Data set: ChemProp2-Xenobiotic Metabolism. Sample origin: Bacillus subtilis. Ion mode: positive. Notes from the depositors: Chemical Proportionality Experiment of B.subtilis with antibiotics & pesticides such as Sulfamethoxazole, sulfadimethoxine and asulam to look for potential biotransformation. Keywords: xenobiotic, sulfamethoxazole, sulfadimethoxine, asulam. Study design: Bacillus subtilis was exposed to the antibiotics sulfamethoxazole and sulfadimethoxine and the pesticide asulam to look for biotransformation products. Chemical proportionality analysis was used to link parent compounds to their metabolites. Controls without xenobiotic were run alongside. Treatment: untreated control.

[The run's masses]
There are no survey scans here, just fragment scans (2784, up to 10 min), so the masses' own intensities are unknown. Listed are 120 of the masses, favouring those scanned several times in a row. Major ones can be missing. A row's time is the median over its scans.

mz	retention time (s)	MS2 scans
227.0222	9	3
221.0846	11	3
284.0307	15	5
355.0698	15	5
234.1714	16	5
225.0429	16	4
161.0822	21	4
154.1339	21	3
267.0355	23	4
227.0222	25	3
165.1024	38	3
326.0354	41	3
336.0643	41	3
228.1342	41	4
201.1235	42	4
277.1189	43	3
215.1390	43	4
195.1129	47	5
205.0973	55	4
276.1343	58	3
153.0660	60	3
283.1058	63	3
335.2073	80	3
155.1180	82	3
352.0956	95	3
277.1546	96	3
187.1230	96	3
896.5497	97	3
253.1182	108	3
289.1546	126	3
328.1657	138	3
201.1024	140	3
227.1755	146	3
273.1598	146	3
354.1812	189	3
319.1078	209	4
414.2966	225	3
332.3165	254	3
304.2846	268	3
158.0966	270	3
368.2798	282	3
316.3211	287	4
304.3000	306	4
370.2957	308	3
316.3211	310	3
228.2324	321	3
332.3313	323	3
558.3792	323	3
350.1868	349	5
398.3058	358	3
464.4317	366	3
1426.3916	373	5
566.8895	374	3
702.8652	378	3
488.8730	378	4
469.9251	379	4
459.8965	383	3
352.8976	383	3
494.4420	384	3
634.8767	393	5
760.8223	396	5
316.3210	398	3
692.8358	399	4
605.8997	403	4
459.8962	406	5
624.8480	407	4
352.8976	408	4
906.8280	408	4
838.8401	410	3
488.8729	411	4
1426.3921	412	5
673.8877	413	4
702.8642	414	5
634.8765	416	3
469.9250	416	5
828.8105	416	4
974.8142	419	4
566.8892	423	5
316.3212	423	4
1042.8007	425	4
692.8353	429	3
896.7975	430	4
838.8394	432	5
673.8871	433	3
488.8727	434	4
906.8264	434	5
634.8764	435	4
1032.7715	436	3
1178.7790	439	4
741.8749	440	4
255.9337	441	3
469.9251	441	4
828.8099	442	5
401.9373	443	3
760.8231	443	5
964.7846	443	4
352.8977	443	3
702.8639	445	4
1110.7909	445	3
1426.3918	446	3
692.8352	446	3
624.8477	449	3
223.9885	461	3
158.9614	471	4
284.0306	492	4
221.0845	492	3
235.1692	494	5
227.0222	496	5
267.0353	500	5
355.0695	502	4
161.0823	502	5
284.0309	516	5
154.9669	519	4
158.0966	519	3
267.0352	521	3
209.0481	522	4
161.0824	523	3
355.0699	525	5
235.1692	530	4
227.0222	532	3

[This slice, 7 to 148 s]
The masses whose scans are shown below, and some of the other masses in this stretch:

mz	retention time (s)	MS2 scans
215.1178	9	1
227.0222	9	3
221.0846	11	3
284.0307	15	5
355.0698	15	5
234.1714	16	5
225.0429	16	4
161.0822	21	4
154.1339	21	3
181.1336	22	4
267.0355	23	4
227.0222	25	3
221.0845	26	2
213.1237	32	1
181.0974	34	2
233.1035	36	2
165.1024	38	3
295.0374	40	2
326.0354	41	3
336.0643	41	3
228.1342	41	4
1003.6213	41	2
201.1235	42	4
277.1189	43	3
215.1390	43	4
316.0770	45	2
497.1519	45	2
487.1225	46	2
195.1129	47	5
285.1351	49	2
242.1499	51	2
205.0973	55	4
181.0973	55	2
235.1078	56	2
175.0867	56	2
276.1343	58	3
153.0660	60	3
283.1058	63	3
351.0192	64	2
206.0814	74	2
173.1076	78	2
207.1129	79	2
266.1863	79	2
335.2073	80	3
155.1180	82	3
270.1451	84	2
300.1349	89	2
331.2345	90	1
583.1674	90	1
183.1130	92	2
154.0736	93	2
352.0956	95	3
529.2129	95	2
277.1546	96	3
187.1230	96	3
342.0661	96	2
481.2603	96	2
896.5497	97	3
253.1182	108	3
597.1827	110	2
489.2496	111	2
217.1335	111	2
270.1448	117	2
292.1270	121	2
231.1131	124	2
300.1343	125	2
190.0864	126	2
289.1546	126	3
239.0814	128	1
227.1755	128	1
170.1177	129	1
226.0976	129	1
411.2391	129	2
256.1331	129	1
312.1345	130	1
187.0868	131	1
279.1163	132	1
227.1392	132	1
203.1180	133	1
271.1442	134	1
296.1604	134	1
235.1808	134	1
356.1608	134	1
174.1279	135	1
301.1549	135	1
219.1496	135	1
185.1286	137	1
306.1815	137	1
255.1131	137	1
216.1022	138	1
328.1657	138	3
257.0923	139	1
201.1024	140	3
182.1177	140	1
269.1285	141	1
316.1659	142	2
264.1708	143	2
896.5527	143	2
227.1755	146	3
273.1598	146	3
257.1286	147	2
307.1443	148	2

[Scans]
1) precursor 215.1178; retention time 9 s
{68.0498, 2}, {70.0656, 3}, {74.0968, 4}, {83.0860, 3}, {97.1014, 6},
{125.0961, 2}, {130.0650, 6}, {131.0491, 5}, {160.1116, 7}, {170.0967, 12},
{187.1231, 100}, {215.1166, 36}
Composition C13H15N2O+; not identified further. (p = 0.99).
Fragment ions:
m/z 130.0650 C9H8N+ (loss of C4H7NO)
m/z 131.0491 C9H7O+ (loss of C4H8N2)
m/z 160.1116 C11H14N+ (loss of C2HNO)
m/z 170.0967 C12H12N+ (loss of CH3NO)
m/z 187.1231 C12H15N2+ (loss of CO)
m/z 215.1166 C13H15N2O+ (precursor)

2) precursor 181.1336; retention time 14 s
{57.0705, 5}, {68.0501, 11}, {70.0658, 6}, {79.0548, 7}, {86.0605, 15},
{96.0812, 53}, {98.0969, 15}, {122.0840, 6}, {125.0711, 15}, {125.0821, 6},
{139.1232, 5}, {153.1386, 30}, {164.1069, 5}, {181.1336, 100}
Composition C10H17N2O+; not identified further. (p = 0.99).
Fragment ions:
m/z 57.0705 C4H9+
m/z 68.0501 C4H6N+
m/z 70.0658 C4H8N+
m/z 79.0548 C6H7+
m/z 86.0605 C4H8NO+ (loss of C6H9N)
m/z 96.0812 C6H10N+ (loss of C4H7NO)
m/z 98.0969 C6H12N+ (loss of C4H5NO)
m/z 122.0840 C7H10N2+•
m/z 125.0711 C6H9N2O+ (loss of C4H8)
m/z 139.1232 C8H15N2+ (loss of C2H2O)
m/z 153.1386 C9H17N2+ (loss of CO)
m/z 164.1069 C10H14NO+ (loss of NH3)
m/z 181.1336 C10H17N2O+ (precursor)

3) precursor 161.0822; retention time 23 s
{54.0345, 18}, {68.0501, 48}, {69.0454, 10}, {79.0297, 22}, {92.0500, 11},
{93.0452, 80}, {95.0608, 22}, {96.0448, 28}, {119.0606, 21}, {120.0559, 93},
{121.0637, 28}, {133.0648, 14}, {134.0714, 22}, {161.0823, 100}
Composition C8H9N4+; not identified further. (p = 1.00).
Fragment ions:
m/z 54.0345 C3H4N+
m/z 68.0501 C4H6N+ (loss of C4H3N3)
m/z 69.0454 C3H5N2+ (loss of C5H4N2)
m/z 79.0297 C4H3N2+ (loss of C4H6N2)
m/z 92.0500 C6H6N+ (loss of C2H3N3)
m/z 93.0452 C5H5N2+ (loss of C3H4N2)
m/z 95.0608 C5H7N2+ (loss of C3H2N2)
m/z 119.0606 C7H7N2+ (loss of CH2N2)
m/z 120.0559 C6H6N3+ (loss of C2H3N)
m/z 121.0637 C6H7N3+•
m/z 134.0714 C7H8N3+ (loss of HCN)
m/z 161.0823 C8H9N4+ (precursor)

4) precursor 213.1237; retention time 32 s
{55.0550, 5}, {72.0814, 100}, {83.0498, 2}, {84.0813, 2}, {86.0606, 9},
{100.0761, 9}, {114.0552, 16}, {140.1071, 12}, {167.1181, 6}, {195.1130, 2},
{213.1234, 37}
Ion C10H17N2O3+, likely [M+H]+ of C10H16N2O3; structure open. (p = 0.93). Class: Carboxylic acids and derivatives.
Possible structures for C10H16N2O3 [M+H]+ (probability):
CC(C)C1NC(=O)C2CC(O)CN2C1=O (24%)
CC(C)C1NC(=O)C2C(O)CCN2C1=O (9%)
CC(C)C1N=C(O)C2CCC(O)N2C1=O (in silico) (5%)
not listed (62%)
Fragment ions:
m/z 55.0550 C4H7+
m/z 72.0814 C4H10N+
m/z 86.0606 C4H8NO+
m/z 100.0761 C5H10NO+
m/z 114.0552 C5H8NO2+ (loss of C5H9NO)
m/z 140.1071 C8H14NO+ (loss of C2H3NO2)
m/z 167.1181 C9H15N2O+ (loss of CH2O2)
m/z 213.1234 C10H17N2O3+ (precursor)

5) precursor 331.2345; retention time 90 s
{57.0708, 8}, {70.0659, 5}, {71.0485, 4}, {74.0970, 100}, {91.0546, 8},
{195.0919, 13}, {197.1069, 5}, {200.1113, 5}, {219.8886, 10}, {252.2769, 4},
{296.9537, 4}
Low-mass fragments fit 91.0546 C7H7+, 74.0970 C4H12N+. No confident formula. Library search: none.

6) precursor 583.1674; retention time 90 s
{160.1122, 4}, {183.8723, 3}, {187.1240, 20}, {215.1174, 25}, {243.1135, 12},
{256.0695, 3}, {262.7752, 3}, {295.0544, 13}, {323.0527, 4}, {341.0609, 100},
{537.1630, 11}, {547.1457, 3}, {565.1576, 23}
Mass differences fit H2O to 565.1576, CH2O2 to 537.1630. No confident formula. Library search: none.

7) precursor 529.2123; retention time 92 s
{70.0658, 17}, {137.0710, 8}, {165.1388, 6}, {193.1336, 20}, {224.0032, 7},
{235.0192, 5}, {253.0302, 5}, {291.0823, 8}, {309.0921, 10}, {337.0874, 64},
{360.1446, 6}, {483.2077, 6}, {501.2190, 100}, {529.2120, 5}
Mass differences fit CO to 501.2190. Low-mass fragments fit 165.1388 C10H17N2+, 137.0710 C7H9N2O+. No confident formula. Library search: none.

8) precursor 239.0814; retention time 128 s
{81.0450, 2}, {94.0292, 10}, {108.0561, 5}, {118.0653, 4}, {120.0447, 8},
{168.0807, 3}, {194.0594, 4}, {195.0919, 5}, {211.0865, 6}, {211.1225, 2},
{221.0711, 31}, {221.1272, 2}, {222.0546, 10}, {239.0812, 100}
Ion C14H11N2O2+, likely [M+H]+ of C14H10N2O2; structure open. (p = 0.78).
Fragment ions:
m/z 81.0450 C4H5N2+
m/z 94.0292 C5H4NO+
m/z 118.0653 C8H8N+
m/z 120.0447 C7H6NO+
m/z 168.0807 C12H10N+ (loss of C2HNO2)
m/z 194.0594 C13H8NO+ (loss of CH3NO)
m/z 195.0919 C13H11N2+ (loss of CO2)
m/z 211.0865 C13H11N2O+ (loss of CO)
m/z 221.0711 C14H9N2O+ (loss of H2O)
m/z 222.0546 C14H8NO2+ (loss of NH3)
m/z 239.0812 C14H11N2O2+ (precursor)

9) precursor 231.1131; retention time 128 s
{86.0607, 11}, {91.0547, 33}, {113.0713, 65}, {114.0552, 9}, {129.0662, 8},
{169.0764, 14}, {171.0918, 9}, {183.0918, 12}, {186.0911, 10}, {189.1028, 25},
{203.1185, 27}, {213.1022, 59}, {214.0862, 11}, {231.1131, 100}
Composition C13H15N2O2+; not identified further. (p = 0.99).
Fragment ions:
m/z 86.0607 C4H8NO+
m/z 91.0547 C7H7+
m/z 113.0713 C5H9N2O+
m/z 114.0552 C5H8NO2+
m/z 129.0662 C5H9N2O2+
m/z 169.0764 C11H9N2+ (loss of C2H6O2)
m/z 171.0918 C11H11N2+ (loss of C2H4O2)
m/z 183.0918 C12H11N2+ (loss of CH4O2)
m/z 186.0911 C12H12NO+ (loss of CH3NO)
m/z 189.1028 C11H13N2O+ (loss of C2H2O)
m/z 203.1185 C12H15N2O+ (loss of CO)
m/z 213.1022 C13H13N2O+ (loss of H2O)
m/z 214.0862 C13H12NO2+ (loss of NH3)
m/z 231.1131 C13H15N2O2+ (precursor)

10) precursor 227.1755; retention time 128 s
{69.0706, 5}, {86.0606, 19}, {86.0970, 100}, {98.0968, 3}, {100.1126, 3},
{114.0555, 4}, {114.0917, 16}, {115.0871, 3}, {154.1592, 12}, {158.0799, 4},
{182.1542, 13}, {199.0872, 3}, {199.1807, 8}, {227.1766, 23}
Composition C12H23N2O2+; not identified further. (p = 1.00). Class: Carboxylic acids and derivatives.
Fragment ions:
m/z 69.0706 C5H9+
m/z 86.0606 C4H8NO+
m/z 86.0970 C5H12N+
m/z 114.0555 C5H8NO2+
m/z 114.0917 C6H12NO+
m/z 154.1592 C10H20N+ (loss of C2H3NO2)
m/z 182.1542 C11H20NO+ (loss of CH3NO)
m/z 199.1807 C11H23N2O+ (loss of CO)
m/z 227.1766 C12H23N2O2+ (precursor)

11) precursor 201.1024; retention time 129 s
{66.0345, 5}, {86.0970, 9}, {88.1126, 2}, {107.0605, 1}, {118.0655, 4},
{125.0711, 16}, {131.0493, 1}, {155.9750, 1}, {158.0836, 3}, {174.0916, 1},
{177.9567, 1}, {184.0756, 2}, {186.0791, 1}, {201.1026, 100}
Ion C12H13N2O+, likely [M+H]+ of C12H12N2O; structure open. (p = 0.74).
Fragment ions:
m/z 66.0345 C4H4N+
m/z 107.0605 C6H7N2+ (loss of C6H6O)
m/z 118.0655 C8H8N+ (loss of C4H5NO)
m/z 125.0711 C6H9N2O+ (loss of C6H4)
m/z 131.0493 C9H7O+ (loss of C3H6N2)
m/z 158.0836 C10H10N2+•
m/z 174.0916 C11H12NO+ (loss of HCN)
m/z 184.0756 C12H10NO+ (loss of NH3)
m/z 201.1026 C12H13N2O+ (precursor)

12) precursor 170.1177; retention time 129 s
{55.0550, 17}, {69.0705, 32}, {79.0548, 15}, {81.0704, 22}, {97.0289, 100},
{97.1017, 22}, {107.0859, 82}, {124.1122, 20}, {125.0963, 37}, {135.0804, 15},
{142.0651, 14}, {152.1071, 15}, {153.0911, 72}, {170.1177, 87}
Ion C9H16NO2+, likely [M+H]+ of C9H15NO2; structure open. (p = 0.82).
Fragment ions:
m/z 55.0550 C4H7+
m/z 69.0705 C5H9+
m/z 79.0548 C6H7+ (loss of C3H9NO2)
m/z 81.0704 C6H9+ (loss of C3H7NO2)
m/z 97.0289 C5H5O2+ (loss of C4H11N)
m/z 97.1017 C7H13+ (loss of C2H3NO2)
m/z 107.0859 C8H11+ (loss of CH5NO2)
m/z 124.1122 C8H14N+ (loss of CH2O2)
m/z 125.0963 C8H13O+ (loss of CH3NO)
m/z 135.0804 C9H11O+ (loss of H2O + NH3)
m/z 152.1071 C9H14NO+ (loss of H2O)
m/z 153.0911 C9H13O2+ (loss of NH3)
m/z 170.1177 C9H16NO2+ (precursor)

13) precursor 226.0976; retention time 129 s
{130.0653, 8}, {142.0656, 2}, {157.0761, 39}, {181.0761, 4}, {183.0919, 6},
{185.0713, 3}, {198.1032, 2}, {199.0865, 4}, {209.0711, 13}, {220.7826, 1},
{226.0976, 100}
Ion C13H12N3O+, likely [M+H]+ of C13H11N3O; structure open. (p = 0.99).
Possible structures for C13H11N3O [M+H]+ (probability):
5-[(Z)-indol-3-ylidenemethyl]-2-methyl-1H-imidazol-4-ol, Cc1nc(O)c(C=C2C=Nc3ccccc32)[nH]1 (48%)
5-(indol-2-ylidenemethyl)-2-methyl-1H-imidazol-4-ol, Cc1nc(O)c(C=C2C=c3ccccc3=N2)[nH]1 (17%)
not listed (35%)
Fragment ions:
m/z 130.0653 C9H8N+ (loss of C4H4N2O)
m/z 142.0656 C10H8N+ (loss of C3H4N2O)
m/z 157.0761 C10H9N2+ (loss of C3H3NO)
m/z 181.0761 C12H9N2+ (loss of CH3NO)
m/z 183.0919 C12H11N2+ (loss of HNCO)
m/z 185.0713 C11H9N2O+ (loss of C2H3N)
m/z 198.1032 C12H12N3+ (loss of CO)
m/z 199.0865 C12H11N2O+ (loss of HCN)
m/z 209.0711 C13H9N2O+ (loss of NH3)
m/z 226.0976 C13H12N3O+ (precursor)

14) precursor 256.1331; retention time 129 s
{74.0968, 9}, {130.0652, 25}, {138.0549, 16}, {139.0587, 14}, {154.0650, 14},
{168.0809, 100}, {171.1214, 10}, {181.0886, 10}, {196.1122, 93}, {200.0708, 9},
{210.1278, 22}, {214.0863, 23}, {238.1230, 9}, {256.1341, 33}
Composition C16H18NO2+; not identified further. (p = 0.99).
Fragment ions:
m/z 74.0968 C4H12N+
m/z 130.0652 C9H8N+
m/z 138.0549 C7H8NO2+
m/z 154.0650 C11H8N+
m/z 168.0809 C12H10N+ (loss of C4H8O2)
m/z 196.1122 C14H14N+ (loss of C2H4O2)
m/z 200.0708 C12H10NO2+ (loss of C4H8)
m/z 210.1278 C15H16N+ (loss of CH2O2)
m/z 214.0863 C13H12NO2+ (loss of C3H6)
m/z 238.1230 C16H16NO+ (loss of H2O)
m/z 256.1341 C16H18NO2+ (precursor)

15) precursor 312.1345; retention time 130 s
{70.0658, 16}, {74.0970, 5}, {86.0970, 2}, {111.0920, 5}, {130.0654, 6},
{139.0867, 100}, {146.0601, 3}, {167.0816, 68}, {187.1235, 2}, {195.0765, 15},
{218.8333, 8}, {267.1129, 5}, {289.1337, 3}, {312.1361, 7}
Ion C17H18N3O3+; neutral C17H17N3O3, RDBE 11; structure open.
Fragment ions:
m/z 70.0658 C4H8N+
m/z 111.0920 C6H11N2+
m/z 130.0654 C9H8N+
m/z 139.0867 C7H11N2O+
m/z 167.0816 C8H11N2O2+
m/z 195.0765 C9H11N2O3+
m/z 267.1129 C16H15N2O2+ (loss of CH3NO)
m/z 312.1361 C17H18N3O3+ (precursor)

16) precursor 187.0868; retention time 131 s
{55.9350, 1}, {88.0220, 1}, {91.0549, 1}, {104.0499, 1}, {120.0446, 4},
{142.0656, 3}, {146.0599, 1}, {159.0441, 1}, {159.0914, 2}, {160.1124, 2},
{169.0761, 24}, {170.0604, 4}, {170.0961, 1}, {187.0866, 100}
Ion C11H11N2O+, likely [M+H]+ of C11H10N2O; structure open. (p = 0.71).
Fragment ions:
m/z 120.0446 C7H6NO+ (loss of C4H5N)
m/z 142.0656 C10H8N+ (loss of CH3NO)
m/z 159.0914 C10H11N2+ (loss of CO)
m/z 169.0761 C11H9N2+ (loss of H2O)
m/z 170.0604 C11H8NO+ (loss of NH3)
m/z 187.0866 C11H11N2O+ (precursor)

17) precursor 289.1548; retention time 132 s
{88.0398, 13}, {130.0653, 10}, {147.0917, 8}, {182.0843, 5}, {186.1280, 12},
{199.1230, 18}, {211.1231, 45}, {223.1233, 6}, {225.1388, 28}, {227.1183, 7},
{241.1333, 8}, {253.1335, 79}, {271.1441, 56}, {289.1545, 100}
Ion C16H21N2O3+, likely [M+H]+ of C16H20N2O3; structure open. (p = 0.93).
Fragment ions:
m/z 88.0398 C3H6NO2+
m/z 130.0653 C9H8N+
m/z 147.0917 C9H11N2+
m/z 186.1280 C13H16N+
m/z 199.1230 C13H15N2+ (loss of C3H6O3)
m/z 211.1231 C14H15N2+ (loss of C2H6O3)
m/z 223.1233 C15H15N2+
m/z 225.1388 C15H17N2+ (loss of CH2O2 + H2O)
m/z 227.1183 C14H15N2O+ (loss of C2H6O2)
m/z 241.1333 C15H17N2O+ (loss of CH4O2)
m/z 253.1335 C16H17N2O+ (loss of 2 H2O)
m/z 271.1441 C16H19N2O2+ (loss of H2O)
m/z 289.1545 C16H21N2O3+ (precursor)

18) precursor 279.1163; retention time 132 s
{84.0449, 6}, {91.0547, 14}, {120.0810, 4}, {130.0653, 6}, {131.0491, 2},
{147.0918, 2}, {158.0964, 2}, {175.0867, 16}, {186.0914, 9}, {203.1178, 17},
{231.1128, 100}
Ion C14H19N2O2S+, likely [M+H]+ of C14H18N2O2S; structure open. (p = 1.00). Class: Carboxylic acids and derivatives.
Possible structures for C14H18N2O2S [M+H]+ (probability):
3-benzyl-6-(2-methylsulfanylethyl)piperazine-2,5-dione, CSCCC1NC(=O)C(Cc2ccccc2)NC1=O (in silico) (21%)
not listed (79%)
Fragment ions:
m/z 84.0449 C4H6NO+
m/z 91.0547 C7H7+
m/z 120.0810 C8H10N+
m/z 130.0653 C9H8N+
m/z 175.0867 C10H11N2O+
m/z 186.0914 C12H12NO+ (loss of C2H7NOS)
m/z 203.1178 C12H15N2O+ (loss of C2H4OS)
m/z 231.1128 C13H15N2O2+ (loss of CH4S)

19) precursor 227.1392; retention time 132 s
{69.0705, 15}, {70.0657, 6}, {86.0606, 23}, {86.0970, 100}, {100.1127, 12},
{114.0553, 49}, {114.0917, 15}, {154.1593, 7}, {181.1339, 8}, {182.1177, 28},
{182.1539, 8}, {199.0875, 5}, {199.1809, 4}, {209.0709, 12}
Ion C11H19N2O3+, likely [M+H]+ of C11H18N2O3; structure open. (p = 0.82). Class: Carboxylic acids and derivatives.
Possible structures for C11H18N2O3 [M+H]+ (probability):
cyclo(L-Leu-L-4-Hyp), CC(C)CC1NC(=O)C2CC(O)CN2C1=O (15%)
CC(C)CC1NC(=O)C2C(O)CCN2C1=O (11%)
CCC(C)C1NC(=O)C2CC(O)CN2C1=O (6%)
CCC(C)C1NC(=O)C2C(O)CCN2C1=O (4%)
CC(C)CC1N=C(O)C2CCC(O)N2C1=O (3%)
not listed (61%)
Fragment ions:
m/z 69.0705 C5H9+
m/z 70.0657 C4H8N+
m/z 86.0606 C4H8NO+
m/z 86.0970 C5H12N+
m/z 100.1127 C6H14N+
m/z 114.0553 C5H8NO2+
m/z 114.0917 C6H12NO+
m/z 181.1339 C10H17N2O+ (loss of CH2O2)
m/z 182.1177 C10H16NO2+ (loss of CH3NO)

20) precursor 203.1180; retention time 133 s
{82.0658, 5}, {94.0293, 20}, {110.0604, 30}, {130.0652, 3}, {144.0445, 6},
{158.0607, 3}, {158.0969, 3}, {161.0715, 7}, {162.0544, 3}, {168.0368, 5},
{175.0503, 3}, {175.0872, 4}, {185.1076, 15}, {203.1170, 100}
Composition C12H15N2O+; not identified further. (p = 0.99).
Fragment ions:
m/z 82.0658 C5H8N+
m/z 94.0293 C5H4NO+
m/z 110.0604 C6H8NO+ (loss of C6H7N)
m/z 130.0652 C9H8N+ (loss of C3H7NO)
m/z 144.0445 C9H6NO+ (loss of C3H9N)
m/z 158.0607 C10H8NO+ (loss of C2H7N)
m/z 158.0969 C11H12N+ (loss of CH3NO)
m/z 161.0715 C9H9N2O+ (loss of C3H6)
m/z 175.0872 C10H11N2O+ (loss of C2H4)
m/z 185.1076 C12H13N2+ (loss of H2O)
m/z 203.1170 C12H15N2O+ (precursor)

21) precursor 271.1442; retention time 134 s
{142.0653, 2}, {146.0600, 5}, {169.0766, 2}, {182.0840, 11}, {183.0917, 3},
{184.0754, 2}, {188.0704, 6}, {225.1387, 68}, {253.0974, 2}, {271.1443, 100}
Composition C16H19N2O2+; not identified further. (p = 0.99).
Fragment ions:
m/z 146.0600 C9H8NO+
m/z 182.0840 C12H10N2+•
m/z 183.0917 C12H11N2+ (loss of C4H8O2)
m/z 188.0704 C11H10NO2+ (loss of C5H9N)
m/z 225.1387 C15H17N2+ (loss of CH2O2)
m/z 271.1443 C16H19N2O2+ (precursor)

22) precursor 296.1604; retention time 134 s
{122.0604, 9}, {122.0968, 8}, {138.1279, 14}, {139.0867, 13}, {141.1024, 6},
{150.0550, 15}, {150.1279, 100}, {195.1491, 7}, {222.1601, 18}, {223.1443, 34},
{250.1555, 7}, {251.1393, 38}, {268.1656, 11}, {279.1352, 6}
Best ion formula, uncertain: C14H22N3O4+. (p = 0.74).
Fragment ions:
m/z 122.0604 C7H8NO+
m/z 122.0968 C8H12N+
m/z 138.1279 C9H16N+
m/z 139.0867 C7H11N2O+
m/z 141.1024 C7H13N2O+
m/z 150.0550 C8H8NO2+
m/z 150.1279 C10H16N+
m/z 195.1491 C11H19N2O+
m/z 222.1601 C12H20N3O+ (loss of C2H2O3)
m/z 223.1443 C12H19N2O2+ (loss of C2H3NO2)
m/z 250.1555 C13H20N3O2+ (loss of CH2O2)
m/z 251.1393 C13H19N2O3+ (loss of CH3NO)
m/z 268.1656 C13H22N3O3+ (loss of CO)
m/z 279.1352 C14H19N2O4+ (loss of NH3)

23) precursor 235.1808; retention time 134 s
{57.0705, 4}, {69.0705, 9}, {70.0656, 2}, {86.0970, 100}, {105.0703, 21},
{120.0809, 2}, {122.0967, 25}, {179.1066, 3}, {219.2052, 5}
Ion C14H23N2O+, likely [M+H]+ of C14H22N2O; structure open. (p = 0.99).
Fragment ions:
m/z 69.0705 C5H9+
m/z 86.0970 C5H12N+
m/z 105.0703 C8H9+
m/z 122.0967 C8H12N+

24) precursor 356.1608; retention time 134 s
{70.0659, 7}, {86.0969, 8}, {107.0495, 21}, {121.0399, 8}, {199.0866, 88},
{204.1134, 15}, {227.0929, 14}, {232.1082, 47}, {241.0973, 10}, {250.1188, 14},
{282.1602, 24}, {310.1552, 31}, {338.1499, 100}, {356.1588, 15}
Ion C19H22N3O4+, likely [M+H]+ of C19H21N3O4; structure open. (p = 0.81).
Fragment ions:
m/z 70.0659 C4H8N+
m/z 86.0969 C5H12N+
m/z 107.0495 C7H7O+
m/z 121.0399 C6H5N2O+
m/z 199.0866 C12H11N2O+
m/z 204.1134 C11H14N3O+
m/z 232.1082 C12H14N3O2+
m/z 241.0973 C14H13N2O2+
m/z 250.1188 C12H16N3O3+
m/z 282.1602 C17H20N3O+ (loss of C2H2O3)
m/z 310.1552 C18H20N3O2+ (loss of CH2O2)
m/z 338.1499 C19H20N3O3+ (loss of H2O)
m/z 356.1588 C19H22N3O4+ (precursor)

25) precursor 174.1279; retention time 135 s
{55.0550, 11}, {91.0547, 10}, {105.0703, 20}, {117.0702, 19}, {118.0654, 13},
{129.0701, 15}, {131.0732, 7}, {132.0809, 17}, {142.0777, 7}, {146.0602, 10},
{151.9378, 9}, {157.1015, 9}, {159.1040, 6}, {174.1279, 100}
Composition C12H16N+; not identified further. (p = 1.00).
Possible structures for C12H17NO [M+H-H2O]+ (probability):
2-(2-methylprop-2-enylamino)-1-phenylethanol, C=C(C)CNCC(O)c1ccccc1 (12%)
not listed (88%)
Fragment ions:
m/z 55.0550 C4H7+
m/z 91.0547 C7H7+ (loss of C5H9N)
m/z 105.0703 C8H9+ (loss of C4H7N)
m/z 117.0702 C9H9+ (loss of C3H7N)
m/z 118.0654 C8H8N+ (loss of C4H8)
m/z 129.0701 C10H9+ (loss of C2H7N)
m/z 131.0732 C9H9N+•
m/z 132.0809 C9H10N+ (loss of C3H6)
m/z 142.0777 C11H10+•
m/z 157.1015 C12H13+ (loss of NH3)
m/z 159.1040 C11H13N+•
m/z 174.1279 C12H16N+ (precursor)

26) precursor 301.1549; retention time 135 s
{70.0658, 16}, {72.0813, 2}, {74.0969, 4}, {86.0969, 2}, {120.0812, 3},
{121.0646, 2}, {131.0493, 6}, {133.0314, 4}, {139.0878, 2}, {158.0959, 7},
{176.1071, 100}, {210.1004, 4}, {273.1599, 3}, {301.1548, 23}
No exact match. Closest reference: Prolylyphenylalanine, O=C(O)C(Cc1ccccc1)N=C(O)C1CCCN1 ([M+H-H2O]+ 245.1285), shifted by +56.0262 (+C3H4O). That gives C17H21N2O3+. The formula is firmer than the structure.
Fragment ions:
m/z 70.0658 C4H8N+
m/z 72.0813 C4H10N+
m/z 86.0969 C5H12N+
m/z 120.0812 C8H10N+
m/z 131.0493 C9H7O+
m/z 176.1071 C11H14NO+
m/z 273.1599 C16H21N2O2+ (loss of CO)
m/z 301.1548 C17H21N2O3+ (precursor)

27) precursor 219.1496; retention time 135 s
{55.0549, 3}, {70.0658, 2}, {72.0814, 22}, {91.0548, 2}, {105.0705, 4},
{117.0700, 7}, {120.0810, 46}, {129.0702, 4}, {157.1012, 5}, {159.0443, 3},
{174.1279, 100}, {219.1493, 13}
Composition C13H19N2O+; not identified further. (p = 1.00). Class: Carboxylic acids and derivatives.
Possible structures (probability):
3-benzyl-6,6-dimethylpiperazin-2-one, CC1(C)CNC(Cc2ccccc2)C(=O)N1 as [M+H]+ (15%)
2-[(2-hydroxy-2-phenylethyl)amino]-3-methylbutanamide, CC(C)C(NCC(O)c1ccccc1)C(N)=O as [M+H-H2O]+ (4%)
not listed (81%)
Fragment ions:
m/z 72.0814 C4H10N+
m/z 117.0700 C9H9+
m/z 120.0810 C8H10N+ (loss of C5H9NO)
m/z 157.1012 C12H13+ (loss of CH6N2O)
m/z 174.1279 C12H16N+ (loss of CH3NO)
m/z 219.1493 C13H19N2O+ (precursor)

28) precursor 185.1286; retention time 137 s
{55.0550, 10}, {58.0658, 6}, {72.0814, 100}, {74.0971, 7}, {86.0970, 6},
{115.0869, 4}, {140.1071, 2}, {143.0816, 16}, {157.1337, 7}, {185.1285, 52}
Ion C9H17N2O2+, likely [M+H]+ of C9H16N2O2; structure open. (p = 0.99).
Possible structures for C9H16N2O2 [M+H]+ (probability):
5-propan-2-yl-3-propylimidazolidine-2,4-dione, CCCN1C(=O)NC(C(C)C)C1=O (14%)
not listed (86%)
Fragment ions:
m/z 55.0550 C4H7+
m/z 58.0658 C3H8N+
m/z 72.0814 C4H10N+
m/z 74.0971 C4H12N+
m/z 86.0970 C5H12N+ (loss of C4H5NO2)
m/z 143.0816 C6H11N2O2+ (loss of C3H6)
m/z 157.1337 C8H17N2O+ (loss of CO)
m/z 185.1285 C9H17N2O2+ (precursor)

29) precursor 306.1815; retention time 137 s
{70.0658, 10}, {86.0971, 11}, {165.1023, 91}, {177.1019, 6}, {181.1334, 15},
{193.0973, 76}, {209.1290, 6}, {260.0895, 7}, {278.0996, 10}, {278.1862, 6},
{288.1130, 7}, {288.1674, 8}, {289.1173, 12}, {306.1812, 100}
Best ion formula, uncertain: C16H24N3O3+. (p = 0.77).
Fragment ions:
m/z 70.0658 C4H8N+
m/z 86.0971 C5H12N+
m/z 165.1023 C9H13N2O+
m/z 177.1019 C10H13N2O+
m/z 181.1334 C10H17N2O+
m/z 193.0973 C10H13N2O2+
m/z 209.1290 C11H17N2O2+ (loss of C5H7NO)
m/z 278.1862 C15H24N3O2+ (loss of CO)
m/z 306.1812 C16H24N3O3+ (precursor)

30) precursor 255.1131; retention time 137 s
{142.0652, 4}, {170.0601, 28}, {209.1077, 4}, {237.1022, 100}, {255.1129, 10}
Ion C15H15N2O2+, likely [M+H]+ of C15H14N2O2; structure open. (p = 0.86).
Fragment ions:
m/z 170.0601 C11H8NO+ (loss of C4H7NO)
m/z 209.1077 C14H13N2+ (loss of CH2O2)
m/z 237.1022 C15H13N2O+ (loss of H2O)
m/z 255.1129 C15H15N2O2+ (precursor)

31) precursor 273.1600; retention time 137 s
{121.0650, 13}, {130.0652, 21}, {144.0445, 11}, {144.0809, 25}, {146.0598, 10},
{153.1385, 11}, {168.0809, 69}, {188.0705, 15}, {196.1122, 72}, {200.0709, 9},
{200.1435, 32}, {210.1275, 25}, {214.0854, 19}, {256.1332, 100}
Ion C16H21N2O2+, likely [M+H]+ of C16H20N2O2; structure open. (p = 0.91).
Fragment ions:
m/z 121.0650 C8H9O+
m/z 130.0652 C9H8N+
m/z 144.0445 C9H6NO+
m/z 144.0809 C10H10N+
m/z 146.0598 C9H8NO+
m/z 153.1385 C9H17N2+
m/z 168.0809 C12H10N+
m/z 188.0705 C11H10NO2+ (loss of C5H11N)
m/z 196.1122 C14H14N+ (loss of C2H7NO2)
m/z 200.0709 C12H10NO2+ (loss of C4H11N)
m/z 200.1435 C14H18N+ (loss of C2H3NO2)
m/z 210.1275 C15H16N+ (loss of CH5NO2)
m/z 256.1332 C16H18NO2+ (loss of NH3)

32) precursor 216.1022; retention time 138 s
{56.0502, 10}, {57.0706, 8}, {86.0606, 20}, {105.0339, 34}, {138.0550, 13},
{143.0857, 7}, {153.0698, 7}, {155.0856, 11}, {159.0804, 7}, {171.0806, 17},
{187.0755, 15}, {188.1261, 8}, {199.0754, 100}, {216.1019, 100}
Ion C13H14NO2+, likely [M+H]+ of C13H13NO2; structure open. (p = 0.81).
Fragment ions:
m/z 56.0502 C3H6N+
m/z 57.0706 C4H9+
m/z 86.0606 C4H8NO+
m/z 105.0339 C7H5O+
m/z 138.0550 C7H8NO2+ (loss of C6H6)
m/z 143.0857 C11H11+ (loss of C2H3NO2)
m/z 153.0698 C12H9+ (loss of CH5NO2)
m/z 155.0856 C12H11+ (loss of CH3NO2)
m/z 159.0804 C11H11O+ (loss of C2H3NO)
m/z 171.0806 C12H11O+ (loss of CH3NO)
m/z 187.0755 C12H11O2+ (loss of CH3N)
m/z 199.0754 C13H11O2+ (loss of NH3)
m/z 216.1019 C13H14NO2+ (precursor)

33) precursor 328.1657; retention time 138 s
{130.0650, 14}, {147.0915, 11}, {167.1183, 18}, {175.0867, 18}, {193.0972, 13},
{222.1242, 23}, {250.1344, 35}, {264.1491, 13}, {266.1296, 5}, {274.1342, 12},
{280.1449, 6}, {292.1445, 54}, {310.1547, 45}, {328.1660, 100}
Ion C18H22N3O3+, likely [M+H]+ of C18H21N3O3; structure open. (p = 0.81).
Fragment ions:
m/z 130.0650 C9H8N+
m/z 147.0915 C9H11N2+
m/z 167.1183 C9H15N2O+
m/z 175.0867 C10H11N2O+
m/z 193.0972 C10H13N2O2+
m/z 222.1242 C11H16N3O2+
m/z 250.1344 C16H16N3+ (loss of C2H6O3)
m/z 264.1491 C17H18N3+ (loss of CH2O2 + H2O)
m/z 266.1296 C16H16N3O+ (loss of C2H6O2)
m/z 274.1342 C18H16N3+ (loss of 3 H2O)
m/z 280.1449 C17H18N3O+ (loss of CH4O2)
m/z 292.1445 C18H18N3O+ (loss of 2 H2O)
m/z 310.1547 C18H20N3O2+ (loss of H2O)
m/z 328.1660 C18H22N3O3+ (precursor)

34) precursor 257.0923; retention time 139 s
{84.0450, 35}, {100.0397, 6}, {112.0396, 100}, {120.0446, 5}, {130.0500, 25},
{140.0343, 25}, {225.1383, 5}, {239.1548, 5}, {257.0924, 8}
Composition C14H13N2O3+; not identified further. (p = 1.00).
Fragment ions:
m/z 84.0450 C4H6NO+
m/z 100.0397 C4H6NO2+
m/z 112.0396 C5H6NO2+
m/z 120.0446 C7H6NO+
m/z 130.0500 C5H8NO3+
m/z 140.0343 C6H6NO3+
m/z 257.0924 C14H13N2O3+ (precursor)

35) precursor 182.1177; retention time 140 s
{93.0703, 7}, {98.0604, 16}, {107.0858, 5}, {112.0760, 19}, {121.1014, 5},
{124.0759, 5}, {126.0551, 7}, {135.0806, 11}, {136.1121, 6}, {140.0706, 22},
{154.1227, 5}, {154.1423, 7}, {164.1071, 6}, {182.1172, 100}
Composition C10H16NO2+; not identified further. (p = 0.99).
Fragment ions:
m/z 93.0703 C7H9+ (loss of C3H7NO2)
m/z 98.0604 C5H8NO+ (loss of C5H8O)
m/z 107.0858 C8H11+ (loss of C2H5NO2)
m/z 112.0760 C6H10NO+ (loss of C4H6O)
m/z 121.1014 C9H13+ (loss of CH3NO2)
m/z 124.0759 C7H10NO+ (loss of C3H6O)
m/z 126.0551 C6H8NO2+ (loss of C4H8)
m/z 135.0806 C9H11O+ (loss of CH5NO)
m/z 136.1121 C9H14N+ (loss of CH2O2)
m/z 140.0706 C7H10NO2+ (loss of C3H6)
m/z 154.1227 C9H16NO+ (loss of CO)
m/z 164.1071 C10H14NO+ (loss of H2O)
m/z 182.1172 C10H16NO2+ (precursor)

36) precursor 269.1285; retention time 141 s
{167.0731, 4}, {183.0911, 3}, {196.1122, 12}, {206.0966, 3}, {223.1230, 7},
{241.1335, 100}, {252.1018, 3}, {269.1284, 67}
Ion C16H17N2O2+, likely [M+H]+ of C16H16N2O2; structure open. (p = 0.96).
Possible structures for C16H16N2O2 [M+H]+ (probability):
1-butyl-9H-pyrido[3,4-b]indole-3-carboxylic acid, CCCCc1nc(C(=O)O)cc2c1[nH]c1ccccc12 (35%)
CC(C)Cc1nc(C(=O)O)cc2c1[nH]c1ccccc12 (in silico) (12%)
not listed (53%)
Fragment ions:
m/z 196.1122 C14H14N+ (loss of C2H3NO2)
m/z 223.1230 C15H15N2+ (loss of CH2O2)
m/z 241.1335 C15H17N2O+ (loss of CO)
m/z 269.1284 C16H17N2O2+ (precursor)

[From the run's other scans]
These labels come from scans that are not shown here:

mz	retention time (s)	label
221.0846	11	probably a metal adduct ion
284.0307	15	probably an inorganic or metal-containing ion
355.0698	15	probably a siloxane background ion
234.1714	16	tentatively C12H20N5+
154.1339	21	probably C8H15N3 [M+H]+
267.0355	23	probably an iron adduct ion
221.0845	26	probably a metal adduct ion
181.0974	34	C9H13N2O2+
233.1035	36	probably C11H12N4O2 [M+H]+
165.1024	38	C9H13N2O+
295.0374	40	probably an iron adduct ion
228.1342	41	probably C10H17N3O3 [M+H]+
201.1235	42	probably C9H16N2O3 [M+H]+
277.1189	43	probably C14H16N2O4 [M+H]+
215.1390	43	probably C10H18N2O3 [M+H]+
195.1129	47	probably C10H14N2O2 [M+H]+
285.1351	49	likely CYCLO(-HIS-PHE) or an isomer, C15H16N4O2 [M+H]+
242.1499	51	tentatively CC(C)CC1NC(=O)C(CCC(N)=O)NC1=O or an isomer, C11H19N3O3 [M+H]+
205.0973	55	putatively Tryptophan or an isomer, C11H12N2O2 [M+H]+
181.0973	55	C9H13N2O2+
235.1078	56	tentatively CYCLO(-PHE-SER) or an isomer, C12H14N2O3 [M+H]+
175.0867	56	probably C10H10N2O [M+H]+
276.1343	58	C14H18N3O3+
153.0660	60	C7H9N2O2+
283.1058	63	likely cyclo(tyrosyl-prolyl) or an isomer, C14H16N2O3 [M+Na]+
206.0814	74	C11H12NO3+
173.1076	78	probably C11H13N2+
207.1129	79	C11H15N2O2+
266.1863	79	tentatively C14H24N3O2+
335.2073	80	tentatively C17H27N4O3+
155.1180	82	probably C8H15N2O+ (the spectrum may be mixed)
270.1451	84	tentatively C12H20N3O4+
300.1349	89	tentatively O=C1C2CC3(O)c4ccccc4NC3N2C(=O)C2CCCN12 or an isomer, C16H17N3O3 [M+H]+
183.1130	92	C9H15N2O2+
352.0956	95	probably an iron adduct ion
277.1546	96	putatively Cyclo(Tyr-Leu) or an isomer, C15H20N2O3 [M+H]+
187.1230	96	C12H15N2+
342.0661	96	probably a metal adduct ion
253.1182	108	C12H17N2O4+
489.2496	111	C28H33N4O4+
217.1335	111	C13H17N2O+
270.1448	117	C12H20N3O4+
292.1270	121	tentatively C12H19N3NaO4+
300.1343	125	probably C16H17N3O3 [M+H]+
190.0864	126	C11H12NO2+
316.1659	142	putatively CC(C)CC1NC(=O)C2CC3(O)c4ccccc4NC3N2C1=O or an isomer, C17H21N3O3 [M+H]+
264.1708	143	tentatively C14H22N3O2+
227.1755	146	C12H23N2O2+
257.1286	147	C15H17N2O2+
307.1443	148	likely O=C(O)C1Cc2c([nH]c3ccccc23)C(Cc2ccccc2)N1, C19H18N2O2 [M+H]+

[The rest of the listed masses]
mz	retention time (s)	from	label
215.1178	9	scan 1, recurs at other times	C13H15N2O+ (perhaps background, or a peak's tail)
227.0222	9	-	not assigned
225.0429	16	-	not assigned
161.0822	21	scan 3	C8H9N4+
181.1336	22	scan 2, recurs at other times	C10H17N2O+ (perhaps background, or a peak's tail)
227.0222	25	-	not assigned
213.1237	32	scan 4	probably C10H16N2O3 [M+H]+
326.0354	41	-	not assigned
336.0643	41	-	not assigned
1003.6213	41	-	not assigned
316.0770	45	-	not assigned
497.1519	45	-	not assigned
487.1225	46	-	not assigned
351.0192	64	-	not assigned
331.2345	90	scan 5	not assigned
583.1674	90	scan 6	not assigned
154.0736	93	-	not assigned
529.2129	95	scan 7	not assigned
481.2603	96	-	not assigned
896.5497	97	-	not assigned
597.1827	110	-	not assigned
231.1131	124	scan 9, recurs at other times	C13H15N2O2+ (perhaps background, or a peak's tail)
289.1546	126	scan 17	probably C16H20N2O3 [M+H]+
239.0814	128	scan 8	probably C14H10N2O2 [M+H]+
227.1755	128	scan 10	C12H23N2O2+
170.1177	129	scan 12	probably C9H15NO2 [M+H]+
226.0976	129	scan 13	probably C13H11N3O [M+H]+
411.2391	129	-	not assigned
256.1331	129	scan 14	C16H18NO2+
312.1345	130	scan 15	C17H18N3O3+
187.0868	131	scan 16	probably C11H10N2O [M+H]+
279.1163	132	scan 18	probably C14H18N2O2S [M+H]+
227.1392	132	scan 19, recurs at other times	probably C11H18N2O3 [M+H]+ (perhaps background, or a peak's tail)
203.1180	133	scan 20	C12H15N2O+
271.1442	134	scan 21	C16H19N2O2+
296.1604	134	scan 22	tentatively C14H22N3O4+
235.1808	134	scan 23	probably C14H22N2O [M+H]+
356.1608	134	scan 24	probably C19H21N3O4 [M+H]+
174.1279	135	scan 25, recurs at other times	C12H16N+ (perhaps background, or a peak's tail)
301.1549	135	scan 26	C17H21N2O3+
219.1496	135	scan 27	C13H19N2O+
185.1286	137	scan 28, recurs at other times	probably C9H16N2O2 [M+H]+ (perhaps background, or a peak's tail)
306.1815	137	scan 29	tentatively C16H24N3O3+
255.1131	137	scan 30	probably C15H14N2O2 [M+H]+
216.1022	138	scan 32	probably C13H13NO2 [M+H]+
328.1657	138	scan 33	probably C18H21N3O3 [M+H]+
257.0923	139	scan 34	C14H13N2O3+
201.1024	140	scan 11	probably C12H12N2O [M+H]+
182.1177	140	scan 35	C10H16NO2+
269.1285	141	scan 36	probably C16H16N2O2 [M+H]+
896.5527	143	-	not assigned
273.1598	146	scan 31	probably C16H20N2O2 [M+H]+